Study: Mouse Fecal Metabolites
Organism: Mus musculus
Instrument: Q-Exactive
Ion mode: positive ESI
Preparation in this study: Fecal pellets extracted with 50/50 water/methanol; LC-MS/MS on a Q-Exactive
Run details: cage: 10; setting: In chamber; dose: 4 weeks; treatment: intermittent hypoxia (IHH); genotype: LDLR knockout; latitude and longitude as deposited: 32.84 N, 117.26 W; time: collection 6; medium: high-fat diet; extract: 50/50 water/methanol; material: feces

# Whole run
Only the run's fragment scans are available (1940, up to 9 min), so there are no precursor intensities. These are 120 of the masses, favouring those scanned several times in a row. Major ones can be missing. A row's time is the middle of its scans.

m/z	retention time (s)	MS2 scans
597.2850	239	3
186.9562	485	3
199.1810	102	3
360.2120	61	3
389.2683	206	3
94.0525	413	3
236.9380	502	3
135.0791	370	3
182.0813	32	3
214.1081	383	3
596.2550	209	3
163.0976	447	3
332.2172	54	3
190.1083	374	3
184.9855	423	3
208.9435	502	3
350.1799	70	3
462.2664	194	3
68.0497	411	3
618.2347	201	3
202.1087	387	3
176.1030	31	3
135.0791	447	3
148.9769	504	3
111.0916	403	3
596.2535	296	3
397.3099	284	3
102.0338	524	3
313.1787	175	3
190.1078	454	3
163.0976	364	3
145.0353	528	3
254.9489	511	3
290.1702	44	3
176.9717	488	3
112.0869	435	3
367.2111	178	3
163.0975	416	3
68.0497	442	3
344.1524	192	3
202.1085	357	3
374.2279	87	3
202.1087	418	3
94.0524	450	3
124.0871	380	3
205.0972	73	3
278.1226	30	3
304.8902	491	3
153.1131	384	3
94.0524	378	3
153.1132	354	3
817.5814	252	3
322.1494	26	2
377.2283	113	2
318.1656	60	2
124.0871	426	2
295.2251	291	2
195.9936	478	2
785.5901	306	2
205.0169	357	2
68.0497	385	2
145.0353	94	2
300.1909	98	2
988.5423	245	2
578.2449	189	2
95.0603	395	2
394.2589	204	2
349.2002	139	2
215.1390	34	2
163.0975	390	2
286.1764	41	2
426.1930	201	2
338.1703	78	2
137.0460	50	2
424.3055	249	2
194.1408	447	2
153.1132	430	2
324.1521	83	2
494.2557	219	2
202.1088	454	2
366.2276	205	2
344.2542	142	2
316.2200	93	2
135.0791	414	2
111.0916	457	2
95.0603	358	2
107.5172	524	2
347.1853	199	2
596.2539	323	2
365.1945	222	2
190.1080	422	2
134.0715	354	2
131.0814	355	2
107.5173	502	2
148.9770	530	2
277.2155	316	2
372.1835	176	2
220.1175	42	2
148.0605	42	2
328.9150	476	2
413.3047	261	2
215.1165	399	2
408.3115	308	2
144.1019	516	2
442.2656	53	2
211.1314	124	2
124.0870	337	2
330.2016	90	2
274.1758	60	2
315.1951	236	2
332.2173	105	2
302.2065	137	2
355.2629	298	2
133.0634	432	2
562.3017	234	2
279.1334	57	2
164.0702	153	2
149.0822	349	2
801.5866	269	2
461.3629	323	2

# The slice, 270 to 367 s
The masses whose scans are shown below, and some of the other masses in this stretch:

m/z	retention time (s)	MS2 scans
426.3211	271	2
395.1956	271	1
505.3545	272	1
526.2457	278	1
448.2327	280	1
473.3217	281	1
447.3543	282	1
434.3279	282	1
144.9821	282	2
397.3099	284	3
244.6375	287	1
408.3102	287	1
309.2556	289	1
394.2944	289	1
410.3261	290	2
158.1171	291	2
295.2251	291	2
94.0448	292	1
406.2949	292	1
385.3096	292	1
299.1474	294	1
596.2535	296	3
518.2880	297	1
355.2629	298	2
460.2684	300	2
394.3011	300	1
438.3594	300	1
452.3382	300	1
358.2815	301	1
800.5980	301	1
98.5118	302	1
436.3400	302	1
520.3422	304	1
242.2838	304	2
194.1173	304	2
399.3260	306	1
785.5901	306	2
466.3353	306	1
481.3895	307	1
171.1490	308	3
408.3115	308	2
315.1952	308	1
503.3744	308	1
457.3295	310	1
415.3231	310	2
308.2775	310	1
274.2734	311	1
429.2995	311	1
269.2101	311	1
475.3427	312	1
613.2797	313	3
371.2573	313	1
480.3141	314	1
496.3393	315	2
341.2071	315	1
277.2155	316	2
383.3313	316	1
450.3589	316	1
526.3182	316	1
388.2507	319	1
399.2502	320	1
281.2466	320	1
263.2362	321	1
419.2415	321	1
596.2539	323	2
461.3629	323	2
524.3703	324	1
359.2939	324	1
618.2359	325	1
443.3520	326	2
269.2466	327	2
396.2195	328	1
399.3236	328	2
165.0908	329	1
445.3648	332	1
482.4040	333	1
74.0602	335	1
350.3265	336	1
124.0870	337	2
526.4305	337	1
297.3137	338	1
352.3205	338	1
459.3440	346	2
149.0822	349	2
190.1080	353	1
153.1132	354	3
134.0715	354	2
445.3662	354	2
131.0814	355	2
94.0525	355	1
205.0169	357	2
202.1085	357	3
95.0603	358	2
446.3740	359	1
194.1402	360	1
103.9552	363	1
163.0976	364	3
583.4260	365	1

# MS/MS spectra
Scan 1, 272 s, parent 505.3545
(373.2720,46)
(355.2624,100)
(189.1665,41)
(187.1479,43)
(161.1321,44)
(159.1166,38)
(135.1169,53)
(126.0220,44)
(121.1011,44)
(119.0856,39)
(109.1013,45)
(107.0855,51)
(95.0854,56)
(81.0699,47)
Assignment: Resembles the [M+H-H2O]+ spectrum of Asiatic Acid (CC1CCC2(C(=O)O)CCC3(C)C(=CCC4C5(C)CC(O)C(O)C(C)(CO)C5CCC43C)C2C1C, m/z 471.3469); the precursor differs by +H2O2. 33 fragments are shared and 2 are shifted. Ion formula C30H49O6+. The scaffold is a hypothesis.
Fragment ions: 187.1479 = C14H19+; 161.1321 = C12H17+; 159.1166 = C12H15+; 135.1169 = C10H15+; 121.1011 = C9H13+; 119.0856 = C9H11+; 109.1013 = C8H13+; 107.0855 = C8H11+; 95.0854 = C7H11+; 81.0699 = C6H9+

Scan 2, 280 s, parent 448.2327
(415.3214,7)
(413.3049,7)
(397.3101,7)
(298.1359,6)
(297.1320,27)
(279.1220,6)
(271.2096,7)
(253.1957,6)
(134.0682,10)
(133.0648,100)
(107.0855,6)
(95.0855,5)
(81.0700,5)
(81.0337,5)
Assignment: C24H34NO7+; most likely C24H30O7 as [M+NH4]+. No structure assigned. Confidence 0.86.
Fragment ions: 297.1320 = C15H21O6+ loss of C9H13NO; 279.1220 = C15H19O5+ loss of C9H15NO2; 253.1957 = C19H25+ loss of C5H9NO7; 133.0648 = C9H9O+; 107.0855 = C8H11+; 95.0855 = C7H11+; 81.0700 = C6H9+; 81.0337 = C5H5O+

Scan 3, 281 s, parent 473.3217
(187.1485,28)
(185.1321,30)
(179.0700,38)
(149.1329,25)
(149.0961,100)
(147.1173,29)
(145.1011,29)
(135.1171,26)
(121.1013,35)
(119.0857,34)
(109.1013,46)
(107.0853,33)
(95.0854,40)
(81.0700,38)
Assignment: C29H45O5+; most likely C29H44O5 as [M+H]+. No structure assigned. Confidence 0.90.
Fragment ions: 187.1485 = C14H19+; 185.1321 = C14H17+; 179.0700 = C10H11O3+; 149.1329 = C11H17+; 149.0961 = C10H13O+; 147.1173 = C11H15+; 145.1011 = C11H13+; 135.1171 = C10H15+; 121.1013 = C9H13+; 119.0857 = C9H11+; 109.1013 = C8H13+; 107.0853 = C8H11+; 95.0854 = C7H11+; 81.0700 = C6H9+

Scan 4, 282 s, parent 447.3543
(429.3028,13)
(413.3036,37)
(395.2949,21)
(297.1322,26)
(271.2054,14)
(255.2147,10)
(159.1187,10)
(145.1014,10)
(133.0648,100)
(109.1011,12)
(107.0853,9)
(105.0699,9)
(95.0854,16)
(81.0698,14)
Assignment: Small ions: 145.1014 C11H13+, 109.1011 C8H13+, 107.0853 C8H11+, 105.0699 C8H9+, 95.0854 C7H11+, 81.0698 C6H9+.

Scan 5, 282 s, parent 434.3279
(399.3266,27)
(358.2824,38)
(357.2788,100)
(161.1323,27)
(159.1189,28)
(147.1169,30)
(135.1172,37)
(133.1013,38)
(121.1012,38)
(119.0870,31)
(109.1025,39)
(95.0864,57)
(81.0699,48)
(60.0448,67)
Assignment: Ion formula C26H44NO4+; adduct and structure open. A better scan would help confirm this. Confidence 0.97.
Fragment ions: 357.2788 = C24H37O2+ loss of C2H7NO2; 161.1323 = C12H17+; 147.1169 = C11H15+; 135.1172 = C10H15+; 133.1013 = C10H13+; 121.1012 = C9H13+; 95.0864 = C7H11+; 81.0699 = C6H9+

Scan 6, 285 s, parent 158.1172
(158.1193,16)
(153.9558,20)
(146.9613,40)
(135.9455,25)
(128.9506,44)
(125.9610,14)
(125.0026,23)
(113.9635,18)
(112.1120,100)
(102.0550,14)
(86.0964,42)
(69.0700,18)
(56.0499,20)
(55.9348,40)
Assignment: C8H16NO2+; most likely C8H15NO2 as [M+H]+. No structure assigned. Some main peaks are unassigned, so the spectrum may be mixed.

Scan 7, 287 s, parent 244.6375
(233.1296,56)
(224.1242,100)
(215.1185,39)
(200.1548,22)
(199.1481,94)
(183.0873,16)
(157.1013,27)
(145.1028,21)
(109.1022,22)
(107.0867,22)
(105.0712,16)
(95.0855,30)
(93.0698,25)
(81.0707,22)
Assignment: Unknown.

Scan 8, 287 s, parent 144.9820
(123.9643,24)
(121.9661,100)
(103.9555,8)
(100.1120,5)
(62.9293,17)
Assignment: Reads as inorganic or metal-containing ion. Confidence 0.80.

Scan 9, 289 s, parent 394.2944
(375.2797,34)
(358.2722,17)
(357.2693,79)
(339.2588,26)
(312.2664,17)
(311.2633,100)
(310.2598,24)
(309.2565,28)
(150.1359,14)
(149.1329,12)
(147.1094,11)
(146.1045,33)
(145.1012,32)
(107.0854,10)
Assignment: Ion formula C23H40NO4+; adduct and structure open. A better scan would help confirm this.

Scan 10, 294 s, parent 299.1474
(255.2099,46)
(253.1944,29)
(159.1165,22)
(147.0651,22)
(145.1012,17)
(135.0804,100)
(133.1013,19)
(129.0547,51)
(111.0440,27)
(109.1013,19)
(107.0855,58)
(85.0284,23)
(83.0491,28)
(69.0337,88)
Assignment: Ion formula C15H23O6+; adduct and structure open. Another ion of the same compound would help confirm this. Confidence 0.90.
Fragment ions: 159.1165 = C12H15+ loss of C3H8O6; 147.0651 = C6H11O4+ loss of C9H12O2; 145.1012 = C11H13+ loss of C4H10O6; 135.0804 = C9H11O+ loss of C6H12O5; 133.1013 = C10H13+ loss of C5H10O6; 129.0547 = C6H9O3+ loss of C9H14O3; 111.0440 = C6H7O2+ loss of C9H16O4; 109.1013 = C8H13+ loss of C7H10O6; 107.0855 = C8H11+ loss of C7H12O6; 85.0284 = C4H5O2+; 83.0491 = C5H7O+; 69.0337 = C4H5O+

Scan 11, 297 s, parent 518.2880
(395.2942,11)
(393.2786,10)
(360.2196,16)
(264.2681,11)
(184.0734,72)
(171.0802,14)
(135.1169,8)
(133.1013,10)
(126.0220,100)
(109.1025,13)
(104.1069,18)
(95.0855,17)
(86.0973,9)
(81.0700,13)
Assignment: Small ions: 135.1169 C10H15+, 133.1013 C10H13+, 104.1069 C5H14NO+, 95.0855 C7H11+, 86.0973 C5H12N+, 81.0700 C6H9+. Often a marker: 104.1069 (choline); isomers are possible.

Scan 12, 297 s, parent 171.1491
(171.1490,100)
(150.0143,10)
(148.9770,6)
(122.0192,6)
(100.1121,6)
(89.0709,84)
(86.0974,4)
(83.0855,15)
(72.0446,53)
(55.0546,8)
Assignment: Tentatively 3-Cyclohexyl-1,1-dimethylurea, CN(C)C(=O)NC1CCCCC1 (C9H18N2O, [M+H]+). Confidence 0.63. Class: Organic carbonic acids and derivatives.
Chance of each structure for C9H18N2O [M+H]+: 3-Cyclohexyl-1,1-dimethylurea, CN(C)C(=O)NC1CCCCC1 0.63; none of these 0.37
Fragment ions: 171.1490 = C9H19N2O+ precursor; 100.1121 = C6H14N+ loss of C3H5NO; 89.0709 = C3H9N2O+ loss of C6H10; 83.0855 = C6H11+ loss of C3H8N2O; 72.0446 = C3H6NO+ loss of C6H13N; 55.0546 = C4H7+ loss of C5H12N2O

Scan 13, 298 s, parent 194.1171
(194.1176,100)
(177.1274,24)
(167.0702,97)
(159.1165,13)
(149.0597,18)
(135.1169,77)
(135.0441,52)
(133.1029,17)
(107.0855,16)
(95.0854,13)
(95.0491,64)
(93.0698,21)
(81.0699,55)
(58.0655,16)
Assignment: Ion formula C11H16NO2+; adduct and structure open. Confidence 0.94.
Fragment ions: 194.1176 = C11H16NO2+ precursor; 149.0597 = C9H9O2+ loss of C2H7N; 135.1169 = C10H15+ loss of CHNO2; 135.0441 = C8H7O2+ loss of C3H9N; 107.0855 = C8H11+ loss of C3H5NO2; 95.0854 = C7H11+ loss of C4H5NO2; 95.0491 = C6H7O+ loss of C5H9NO; 93.0698 = C7H9+ loss of C4H7NO2; 81.0699 = C6H9+ loss of C5H7NO2; 58.0655 = C3H8N+ loss of C8H8O2

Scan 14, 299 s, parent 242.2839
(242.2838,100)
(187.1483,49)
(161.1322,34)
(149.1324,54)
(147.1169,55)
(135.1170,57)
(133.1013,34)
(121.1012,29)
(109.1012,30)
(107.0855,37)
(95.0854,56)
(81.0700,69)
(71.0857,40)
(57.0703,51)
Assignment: Ion formula C16H36N+; adduct and structure open.

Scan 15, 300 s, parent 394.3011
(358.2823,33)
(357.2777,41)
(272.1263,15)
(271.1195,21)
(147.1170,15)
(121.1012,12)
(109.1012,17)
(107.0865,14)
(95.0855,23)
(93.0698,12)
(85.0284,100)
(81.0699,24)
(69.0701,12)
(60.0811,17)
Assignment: Small ions: 147.1170 C11H15+, 121.1012 C9H13+, 109.1012 C8H13+, 95.0855 C7H11+, 93.0698 C7H9+, 85.0284 C4H5O2+, 81.0699 C6H9+, 69.0701 C5H9+, 60.0811 C3H10N+. Often a marker: 85.0284 (the acylcarnitine marker); isomers are possible.

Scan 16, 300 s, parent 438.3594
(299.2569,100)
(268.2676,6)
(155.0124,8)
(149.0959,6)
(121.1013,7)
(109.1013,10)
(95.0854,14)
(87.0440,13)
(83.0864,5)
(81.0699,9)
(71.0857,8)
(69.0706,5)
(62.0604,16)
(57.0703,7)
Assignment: Tentative composition C26H48NO4+. A better scan would help confirm this. Confidence 0.75.
Fragment ions: 299.2569 = C18H35O3+ loss of C8H13NO; 149.0959 = C10H13O+; 121.1013 = C9H13+; 109.1013 = C8H13+; 95.0854 = C7H11+; 87.0440 = C4H7O2+; 83.0864 = C6H11+; 81.0699 = C6H9+; 71.0857 = C5H11+; 69.0706 = C5H9+; 62.0604 = C2H8NO+; 57.0703 = C4H9+

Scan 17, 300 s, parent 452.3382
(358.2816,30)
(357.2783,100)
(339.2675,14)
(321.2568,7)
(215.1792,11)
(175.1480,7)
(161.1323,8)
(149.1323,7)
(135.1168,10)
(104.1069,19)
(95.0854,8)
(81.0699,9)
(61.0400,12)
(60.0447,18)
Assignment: C26H46NO5+; most likely C26H42O5 as [M+NH4]+. No structure assigned. Confidence 0.94. Class: Steroids and steroid derivatives.
Chance of each structure for C26H42O5 [M+NH4]+: CC(=O)OC1CC2CC(O)CCC2(C)C2CCC3(C)C(C(C)CCC(=O)O)CCC3C12 0.11; CC(=O)OC1CCC2(C)C(CCC3C2CC(O)C2(C)C(C(C)CCC(=O)O)CCC32)C1 0.10; CC(=O)OC1CCC2(C)C(C1)CC(O)C1C2CCC2(C)C(C(C)CCC(=O)O)CCC12 0.09; CC(=O)OC1CC2C(CCC3CC(O)CCC32C)C2CCC(C(C)CCC(=O)O)C12C 0.05; none of these 0.65
Fragment ions: 357.2783 = C24H37O2+; 339.2675 = C24H35O+; 321.2568 = C24H33+; 215.1792 = C16H23+; 175.1480 = C13H19+; 161.1323 = C12H17+; 149.1323 = C11H17+; 135.1168 = C10H15+; 95.0854 = C7H11+; 81.0699 = C6H9+

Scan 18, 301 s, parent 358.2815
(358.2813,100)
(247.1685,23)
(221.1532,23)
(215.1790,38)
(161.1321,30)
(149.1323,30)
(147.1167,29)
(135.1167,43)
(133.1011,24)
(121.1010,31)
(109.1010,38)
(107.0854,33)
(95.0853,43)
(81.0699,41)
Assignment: Small ions: 161.1321 C12H17+, 149.1323 C11H17+, 147.1167 C11H15+, 135.1167 C10H15+, 133.1011 C10H13+, 121.1010 C9H13+, 109.1010 C8H13+, 107.0854 C8H11+, 95.0853 C7H11+, 81.0699 C6H9+.

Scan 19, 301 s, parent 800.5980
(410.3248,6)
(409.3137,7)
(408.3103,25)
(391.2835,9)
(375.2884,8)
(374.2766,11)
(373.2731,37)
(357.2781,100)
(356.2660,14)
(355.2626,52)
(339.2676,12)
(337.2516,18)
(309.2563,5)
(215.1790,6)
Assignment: Tentative composition C48H82NO8+. Confidence 0.67.
Fragment ions: 410.3248 = C24H44NO4+; 408.3103 = C24H42NO4+; 391.2835 = C24H39O4+; 375.2884 = C24H39O3+; 373.2731 = C24H37O3+; 357.2781 = C24H37O2+; 355.2626 = C24H35O2+; 339.2676 = C24H35O+; 337.2516 = C24H33O+; 309.2563 = C23H33+; 215.1790 = C16H23+

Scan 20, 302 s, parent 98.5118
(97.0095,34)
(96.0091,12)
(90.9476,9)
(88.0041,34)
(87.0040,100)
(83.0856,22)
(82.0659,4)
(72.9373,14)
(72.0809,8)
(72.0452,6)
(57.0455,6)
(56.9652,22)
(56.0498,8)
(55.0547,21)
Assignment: Unassigned.

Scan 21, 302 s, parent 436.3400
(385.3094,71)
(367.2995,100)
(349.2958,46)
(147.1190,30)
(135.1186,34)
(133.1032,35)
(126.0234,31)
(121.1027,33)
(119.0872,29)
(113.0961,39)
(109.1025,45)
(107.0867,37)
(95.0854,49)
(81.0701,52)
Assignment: Ion formula C26H46NO4+; adduct and structure open. A better scan would help confirm this.

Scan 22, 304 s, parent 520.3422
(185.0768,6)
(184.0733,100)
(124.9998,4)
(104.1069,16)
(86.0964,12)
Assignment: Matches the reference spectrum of LPC 18:2: C26H50NO7P, ion [M+H]+. Class: lysophosphatidylcholine.
Fragment ions: 184.0733 = C5H15NO4P+; 124.9998 = C2H6O4P+; 104.1069 = C5H14NO+; 86.0964 = C5H12N+

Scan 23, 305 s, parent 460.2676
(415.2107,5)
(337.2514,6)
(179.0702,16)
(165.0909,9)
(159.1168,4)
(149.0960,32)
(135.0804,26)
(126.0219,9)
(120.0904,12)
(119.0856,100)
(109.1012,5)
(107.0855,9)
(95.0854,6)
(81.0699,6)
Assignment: Tentative composition C26H38NO6+. Confidence 0.72.
Fragment ions: 415.2107 = C24H31O6+ loss of C2H7N; 337.2514 = C24H33O+ loss of C2H5NO5; 179.0702 = C10H11O3+; 165.0909 = C10H13O2+; 159.1168 = C12H15+; 149.0960 = C10H13O+; 135.0804 = C9H11O+; 119.0856 = C9H11+; 109.1012 = C8H13+; 107.0855 = C8H11+; 95.0854 = C7H11+; 81.0699 = C6H9+

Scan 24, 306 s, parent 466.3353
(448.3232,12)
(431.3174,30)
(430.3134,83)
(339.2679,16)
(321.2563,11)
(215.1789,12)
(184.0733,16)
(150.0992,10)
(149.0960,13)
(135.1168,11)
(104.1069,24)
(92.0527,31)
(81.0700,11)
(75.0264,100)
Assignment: Level 3: related to the [M+H]+ ion of Met-HDCA, CSCCC(NC(=O)CCC(C)C1CCC2C3CC(O)C4CC(O)CCC4(C)C3CCC12C)C(=O)O, with -C2H2O2 (-58.0055 Da). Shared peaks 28, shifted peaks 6. Formula C27H47NO3S, [M+H]+. The formula is firmer than the structure.
Fragment ions: 448.3232 = C27H46NO2S+ loss of H2O; 430.3134 = C27H44NOS+ loss of 2 H2O; 339.2679 = C24H35O+; 321.2563 = C24H33+; 215.1789 = C16H23+; 135.1168 = C10H15+; 92.0527 = C3H10NS+; 81.0700 = C6H9+; 75.0264 = C3H7S+

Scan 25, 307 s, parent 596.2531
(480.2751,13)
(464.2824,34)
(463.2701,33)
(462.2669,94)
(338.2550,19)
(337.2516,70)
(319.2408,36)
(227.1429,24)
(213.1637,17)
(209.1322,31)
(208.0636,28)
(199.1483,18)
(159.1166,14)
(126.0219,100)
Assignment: Tentatively 3-Sulfocholyltaurine, CC(CCC(=O)NCCS(=O)(=O)O)C1CCC2C3C(O)CC4CC(OS(=O)(=O)O)CCC4(C)C3CC(O)C12C or a related isomer (C26H45NO10S2, [M+H]+). Confidence 0.52.
Chance of each structure for C26H45NO10S2 [M+H]+: 3-Sulfocholyltaurine, CC(CCC(=O)NCCS(=O)(=O)O)C1CCC2C3C(O)CC4CC(OS(=O)(=O)O)CCC4(C)C3CC(O)C12C 0.40; CC(CCC(=O)NCCS(=O)(=O)O)C1CCC2C3C(OS(=O)(=O)O)CC4CC(O)CCC4(C)C3CC(O)C12C 0.13; CC(CCC(=O)NCCS(=O)(=O)O)C1CCC2C3C(OS(=O)(=O)O)C(O)C4CC(O)CCC4(C)C3CCC12C 0.06; none of these 0.41
Fragment ions: 464.2824 = C22H42NO9+ loss of C4H4OS2; 462.2669 = C22H40NO9+ loss of C4H6OS2; 337.2516 = C24H33O+; 319.2408 = C24H31+; 227.1429 = C16H19O+; 213.1637 = C16H21+; 209.1322 = C16H17+; 208.0636 = C7H14NO4S+; 199.1483 = C15H19+; 159.1166 = C12H15+; 126.0219 = C2H8NO3S+

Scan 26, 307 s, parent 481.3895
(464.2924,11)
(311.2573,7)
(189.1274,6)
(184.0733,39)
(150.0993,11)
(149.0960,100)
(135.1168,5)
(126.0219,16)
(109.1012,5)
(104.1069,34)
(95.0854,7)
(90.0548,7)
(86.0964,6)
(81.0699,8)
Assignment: Small ions: 109.1012 C8H13+, 104.1069 C5H14NO+, 95.0854 C7H11+, 90.0548 C3H8NO2+, 86.0964 C5H12N+, 81.0699 C6H9+. Often a marker: 104.1069 (choline); isomers are possible.

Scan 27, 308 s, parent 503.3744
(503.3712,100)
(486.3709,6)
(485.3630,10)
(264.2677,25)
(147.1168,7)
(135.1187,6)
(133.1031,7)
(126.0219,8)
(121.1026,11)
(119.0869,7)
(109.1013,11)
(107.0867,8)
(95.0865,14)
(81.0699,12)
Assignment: Tentative composition C31H51O5+. A better scan would help confirm this.

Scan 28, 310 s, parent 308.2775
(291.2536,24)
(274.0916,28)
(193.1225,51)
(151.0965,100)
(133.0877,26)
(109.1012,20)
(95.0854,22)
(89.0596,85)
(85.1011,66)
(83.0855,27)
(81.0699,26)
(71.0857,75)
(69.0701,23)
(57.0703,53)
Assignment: Tentatively 2-[2-(2-decoxyethoxy)ethoxy]ethanol, CCCCCCCCCCOCCOCCOCCO or a related isomer (C16H34O4, [M+NH4]+). Confidence 0.50. Class: Organooxygen compounds.
Chance of each structure for C16H34O4 [M+NH4]+: 2-[2-(2-decoxyethoxy)ethoxy]ethanol, CCCCCCCCCCOCCOCCOCCO 0.38; 2-[2-[2-(7-methylnonoxy)ethoxy]ethoxy]ethanol, CCC(C)CCCCCCOCCOCCOCCO 0.04; 2-[2-[2-(8-methylnonoxy)ethoxy]ethoxy]ethanol, CC(C)CCCCCCCOCCOCCOCCO 0.04; 2-[2-[2-(3-methylnonoxy)ethoxy]ethoxy]ethanol, CCCCCCC(C)CCOCCOCCOCCO 0.03; none of these 0.51
Fragment ions: 291.2536 = C16H35O4+ loss of NH3; 151.0965 = C6H15O4+ loss of C10H23N; 109.1012 = C8H13+; 95.0854 = C7H11+; 85.1011 = C6H13+; 83.0855 = C6H11+; 81.0699 = C6H9+; 71.0857 = C5H11+; 69.0701 = C5H9+; 57.0703 = C4H9+

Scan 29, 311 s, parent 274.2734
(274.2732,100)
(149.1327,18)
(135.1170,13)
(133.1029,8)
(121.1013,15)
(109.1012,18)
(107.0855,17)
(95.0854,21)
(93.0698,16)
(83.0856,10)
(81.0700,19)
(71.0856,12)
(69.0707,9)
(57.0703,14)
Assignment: Tentative composition C16H36NO2+. Confidence 0.85.
Fragment ions: 274.2732 = C16H36NO2+ precursor; 149.1327 = C11H17+; 135.1170 = C10H15+; 121.1013 = C9H13+; 109.1012 = C8H13+; 107.0855 = C8H11+; 95.0854 = C7H11+; 93.0698 = C7H9+; 83.0856 = C6H11+; 81.0700 = C6H9+; 71.0856 = C5H11+; 69.0707 = C5H9+; 57.0703 = C4H9+

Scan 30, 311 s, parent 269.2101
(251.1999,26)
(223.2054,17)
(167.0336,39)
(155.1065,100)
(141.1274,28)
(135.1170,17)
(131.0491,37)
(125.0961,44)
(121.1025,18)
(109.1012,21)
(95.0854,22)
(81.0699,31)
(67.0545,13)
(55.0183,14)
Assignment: A weak lead: FA 16:2;O, C16H28O3, [M+H]+. Confidence 0.54.
Fragment ions: 251.1999 = C16H27O2+ loss of H2O; 223.2054 = C15H27O+ loss of CH2O2; 155.1065 = C9H15O2+ loss of C7H14O; 141.1274 = C9H17O+ loss of C7H12O2; 135.1170 = C10H15+ loss of C6H14O3; 125.0961 = C8H13O+ loss of C8H16O2; 109.1012 = C8H13+ loss of C8H16O3; 95.0854 = C7H11+ loss of C9H18O3; 81.0699 = C6H9+ loss of C10H20O3; 67.0545 = C5H7+; 55.0183 = C3H3O+

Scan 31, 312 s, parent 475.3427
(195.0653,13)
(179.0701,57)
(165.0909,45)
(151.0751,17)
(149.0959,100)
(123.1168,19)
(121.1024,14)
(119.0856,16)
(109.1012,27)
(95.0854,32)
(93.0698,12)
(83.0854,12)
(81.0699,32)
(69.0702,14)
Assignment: C29H47O5+; most likely C29H46O5 as [M+H]+. No structure assigned. Confidence 0.76.
Fragment ions: 195.0653 = C10H11O4+; 179.0701 = C10H11O3+; 165.0909 = C10H13O2+; 151.0751 = C9H11O2+; 149.0959 = C10H13O+; 123.1168 = C9H15+; 119.0856 = C9H11+; 109.1012 = C8H13+; 95.0854 = C7H11+; 93.0698 = C7H9+; 83.0854 = C6H11+; 81.0699 = C6H9+; 69.0702 = C5H9+

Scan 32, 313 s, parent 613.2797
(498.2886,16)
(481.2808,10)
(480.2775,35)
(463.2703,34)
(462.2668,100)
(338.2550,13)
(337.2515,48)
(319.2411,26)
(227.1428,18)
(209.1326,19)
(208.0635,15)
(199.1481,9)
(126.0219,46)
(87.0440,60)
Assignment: Tentative composition C26H49N2O10S2+. Confidence 0.69.
Chance of each structure for C26H45NO10S2 [M+NH4]+: 3-Sulfocholyltaurine, CC(CCC(=O)NCCS(=O)(=O)O)C1CCC2C3C(O)CC4CC(OS(=O)(=O)O)CCC4(C)C3CC(O)C12C 0.17; CC(CCC(=O)NCCS(=O)(=O)O)C1CCC2C3C(OS(=O)(=O)O)C(O)C4CC(O)CCC4(C)C3CCC12C 0.05; CC(CCC(=O)NCCS(=O)(=O)O)C1CCC2C3C(OS(=O)(=O)O)CC4CC(O)CCC4(C)C3CC(O)C12C 0.05; none of these 0.73
Fragment ions: 498.2886 = C23H48NO6S2+ loss of C3HNO4; 480.2775 = C22H42NO10+ loss of C4H7NS2; 462.2668 = C22H40NO9+ loss of C4H9NOS2; 227.1428 = C16H19O+; 208.0635 = C7H14NO4S+; 199.1481 = C15H19+; 126.0219 = C2H8NO3S+; 87.0440 = C4H7O2+

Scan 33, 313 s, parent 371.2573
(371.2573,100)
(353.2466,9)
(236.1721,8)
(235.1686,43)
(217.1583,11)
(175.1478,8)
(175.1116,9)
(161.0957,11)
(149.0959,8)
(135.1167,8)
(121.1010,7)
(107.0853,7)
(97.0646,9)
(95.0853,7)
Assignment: Likely 3-oxochola-4,6-dien-24-oate, CC(CCC(=O)O)C1CCC2C3C=CC4=CC(=O)CCC4(C)C3CCC12C (C24H34O3, [M+H]+). Confidence 0.86. Class: Steroids and steroid derivatives.
Chance of each structure for C24H34O3 [M+H]+: 3-oxochola-4,6-dien-24-oate, CC(CCC(=O)O)C1CCC2C3C=CC4=CC(=O)CCC4(C)C3CCC12C 0.86; C=CCC1CC2=CC(=O)CCC2(C)C2CCC3(C)C(CC(=O)O)CCC3C12 0.03; none of these 0.11
Fragment ions: 371.2573 = C24H35O3+ precursor; 353.2466 = C24H33O2+ loss of H2O; 235.1686 = C15H23O2+ loss of C9H12O; 217.1583 = C15H21O+ loss of C9H14O2; 175.1478 = C13H19+ loss of C11H16O3; 175.1116 = C12H15O+ loss of C12H20O2; 161.0957 = C11H13O+; 149.0959 = C10H13O+; 135.1167 = C10H15+; 121.1010 = C9H13+; 107.0853 = C8H11+; 97.0646 = C6H9O+; 95.0853 = C7H11+

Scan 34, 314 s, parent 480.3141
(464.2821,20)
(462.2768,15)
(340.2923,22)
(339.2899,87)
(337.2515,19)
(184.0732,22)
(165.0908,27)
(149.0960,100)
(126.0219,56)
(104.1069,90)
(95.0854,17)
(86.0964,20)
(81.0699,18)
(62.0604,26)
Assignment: Ranked ion formulas (unconfirmed): C27H46NO4S+ 0.73. Top candidate: [M+H]+ of C27H45NO4S. If C27H46NO4S+: fragment formulas: 464.2821 C26H42NO4S+, 339.2899 C21H39O3+, 337.2515 C24H33O+, 165.0908 C10H13O2+, 149.0960 C10H13O+, 126.0219 C2H8NO3S+, 104.1069 C5H14NO+, 95.0854 C7H11+, 86.0964 C5H12N+, 81.0699 C6H9+, 62.0604 C2H8NO+.

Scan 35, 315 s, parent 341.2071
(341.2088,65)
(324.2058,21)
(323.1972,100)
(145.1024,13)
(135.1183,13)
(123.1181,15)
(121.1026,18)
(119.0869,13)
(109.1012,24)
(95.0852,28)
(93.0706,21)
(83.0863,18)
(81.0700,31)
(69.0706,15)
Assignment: C20H30NaO3+; most likely C20H30O3 as [M+Na]+. No structure assigned. A better scan would help confirm this. Confidence 0.73.
Fragment ions: 341.2088 = C20H30NaO3+ precursor; 324.2058 = C20H29NaO2+•; 323.1972 = C20H28NaO2+ loss of H2O; 109.1012 = C8H13+; 95.0852 = C7H11+; 93.0706 = C7H9+; 83.0863 = C6H11+; 81.0700 = C6H9+; 69.0706 = C5H9+

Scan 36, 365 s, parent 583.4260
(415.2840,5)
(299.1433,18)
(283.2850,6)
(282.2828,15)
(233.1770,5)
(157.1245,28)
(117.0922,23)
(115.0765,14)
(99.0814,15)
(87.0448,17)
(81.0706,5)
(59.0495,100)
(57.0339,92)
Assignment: Small ions: 99.0814 C6H11O+, 87.0448 C4H7O2+, 59.0495 C3H7O+, 57.0339 C3H5O+.

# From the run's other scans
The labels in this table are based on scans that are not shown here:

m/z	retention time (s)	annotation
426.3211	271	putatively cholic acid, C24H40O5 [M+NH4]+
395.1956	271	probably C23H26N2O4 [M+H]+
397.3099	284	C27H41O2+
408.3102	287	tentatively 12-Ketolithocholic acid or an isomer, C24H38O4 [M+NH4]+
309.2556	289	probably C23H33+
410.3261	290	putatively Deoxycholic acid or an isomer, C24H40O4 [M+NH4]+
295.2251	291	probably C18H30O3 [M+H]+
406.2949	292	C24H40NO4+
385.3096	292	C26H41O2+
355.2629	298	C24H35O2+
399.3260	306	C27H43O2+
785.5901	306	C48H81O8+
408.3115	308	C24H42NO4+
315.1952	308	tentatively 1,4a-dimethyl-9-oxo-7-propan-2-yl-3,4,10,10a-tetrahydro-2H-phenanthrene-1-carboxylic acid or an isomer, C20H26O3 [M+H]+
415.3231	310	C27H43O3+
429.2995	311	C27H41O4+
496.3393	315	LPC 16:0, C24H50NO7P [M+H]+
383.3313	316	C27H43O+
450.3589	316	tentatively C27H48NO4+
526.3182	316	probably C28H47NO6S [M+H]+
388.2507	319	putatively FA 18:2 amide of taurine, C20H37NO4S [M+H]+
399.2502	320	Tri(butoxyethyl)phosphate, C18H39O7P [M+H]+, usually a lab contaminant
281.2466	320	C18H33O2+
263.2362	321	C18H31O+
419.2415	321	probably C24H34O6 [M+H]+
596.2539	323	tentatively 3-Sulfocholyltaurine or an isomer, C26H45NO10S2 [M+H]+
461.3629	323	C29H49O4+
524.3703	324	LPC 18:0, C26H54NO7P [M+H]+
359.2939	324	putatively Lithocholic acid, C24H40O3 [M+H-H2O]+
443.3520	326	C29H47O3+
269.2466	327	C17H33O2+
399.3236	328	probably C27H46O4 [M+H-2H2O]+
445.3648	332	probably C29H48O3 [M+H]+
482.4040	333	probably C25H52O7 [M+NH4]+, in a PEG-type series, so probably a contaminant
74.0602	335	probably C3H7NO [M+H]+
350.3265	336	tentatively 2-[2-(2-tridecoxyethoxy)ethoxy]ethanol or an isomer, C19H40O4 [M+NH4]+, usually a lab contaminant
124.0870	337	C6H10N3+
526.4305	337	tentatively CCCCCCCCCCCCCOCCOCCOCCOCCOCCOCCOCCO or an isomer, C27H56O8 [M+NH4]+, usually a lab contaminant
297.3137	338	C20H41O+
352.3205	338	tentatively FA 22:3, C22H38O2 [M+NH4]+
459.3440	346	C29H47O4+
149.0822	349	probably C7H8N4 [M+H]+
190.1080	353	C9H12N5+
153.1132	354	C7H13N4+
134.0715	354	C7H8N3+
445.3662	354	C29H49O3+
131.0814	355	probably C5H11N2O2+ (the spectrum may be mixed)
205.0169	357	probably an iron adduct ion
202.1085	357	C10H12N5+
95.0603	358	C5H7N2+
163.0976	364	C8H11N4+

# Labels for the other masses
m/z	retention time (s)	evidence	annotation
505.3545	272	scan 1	C30H49O6+
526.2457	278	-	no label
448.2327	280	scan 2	probably C24H30O7 [M+NH4]+
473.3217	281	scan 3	probably C29H44O5 [M+H]+
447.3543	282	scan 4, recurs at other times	no label (perhaps background, or a peak's tail)
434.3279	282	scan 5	probably C26H44NO4+
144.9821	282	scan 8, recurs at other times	probably an inorganic or metal-containing ion (perhaps background, or a peak's tail)
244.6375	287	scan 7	no label
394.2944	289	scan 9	probably C23H40NO4+
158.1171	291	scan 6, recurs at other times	probably C8H15NO2 [M+H]+ (the spectrum may be mixed) (perhaps background, or a peak's tail)
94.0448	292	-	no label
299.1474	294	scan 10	probably C15H23O6+
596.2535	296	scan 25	tentatively 3-Sulfocholyltaurine or an isomer, C26H45NO10S2 [M+H]+
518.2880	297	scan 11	no label
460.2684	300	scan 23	tentatively C26H38NO6+
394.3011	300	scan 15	no label
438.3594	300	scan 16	tentatively C26H48NO4+
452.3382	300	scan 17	probably C26H42O5 [M+NH4]+
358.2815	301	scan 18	no label
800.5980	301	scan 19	tentatively C48H82NO8+
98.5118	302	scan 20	no label
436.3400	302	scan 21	probably C26H46NO4+
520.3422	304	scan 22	putatively LPC 18:2, C26H50NO7P [M+H]+
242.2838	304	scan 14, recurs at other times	probably C16H36N+ (perhaps background, or a peak's tail)
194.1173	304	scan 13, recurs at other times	C11H16NO2+ (perhaps background, or a peak's tail)
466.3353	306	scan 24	probably C27H47NO3S [M+H]+
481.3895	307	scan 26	no label
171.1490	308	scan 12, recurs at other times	tentatively 3-Cyclohexyl-1,1-dimethylurea, C9H18N2O [M+H]+ (perhaps background, or a peak's tail)
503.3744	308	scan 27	tentatively C31H51O5+
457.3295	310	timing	probably [M+H-H2O]+ of the molecule that gives 475.3427 (C29H46O5)
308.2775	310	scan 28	tentatively 2-[2-(2-decoxyethoxy)ethoxy]ethanol or an isomer, C16H34O4 [M+NH4]+, usually a lab contaminant
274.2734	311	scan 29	tentatively C16H36NO2+
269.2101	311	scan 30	tentatively FA 16:2;O, C16H28O3 [M+H]+
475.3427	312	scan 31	probably C29H46O5 [M+H]+
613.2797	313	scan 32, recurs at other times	tentatively C26H49N2O10S2+ (perhaps background, or a peak's tail)
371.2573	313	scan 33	likely 3-oxochola-4,6-dien-24-oate, C24H34O3 [M+H]+
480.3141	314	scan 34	no label
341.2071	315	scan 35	probably C20H30O3 [M+Na]+
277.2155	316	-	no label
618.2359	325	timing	probably [M+Na]+ of the molecule that gives 596.2539 (tentatively 3-Sulfocholyltaurine or an isomer)
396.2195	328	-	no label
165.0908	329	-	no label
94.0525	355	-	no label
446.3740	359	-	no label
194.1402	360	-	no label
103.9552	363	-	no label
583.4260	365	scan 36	no label

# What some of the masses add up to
- At 312 s, 2 masses probably come from one molecule, C29H46O5: 475.3427 [M+H]+ and 457.3295 [M+H-H2O]+.
- At 323 s, 2 masses probably come from one molecule, tentatively 3-Sulfocholyltaurine or an isomer (C26H45NO10S2): 596.2539 [M+H]+ and 618.2359 [M+Na]+.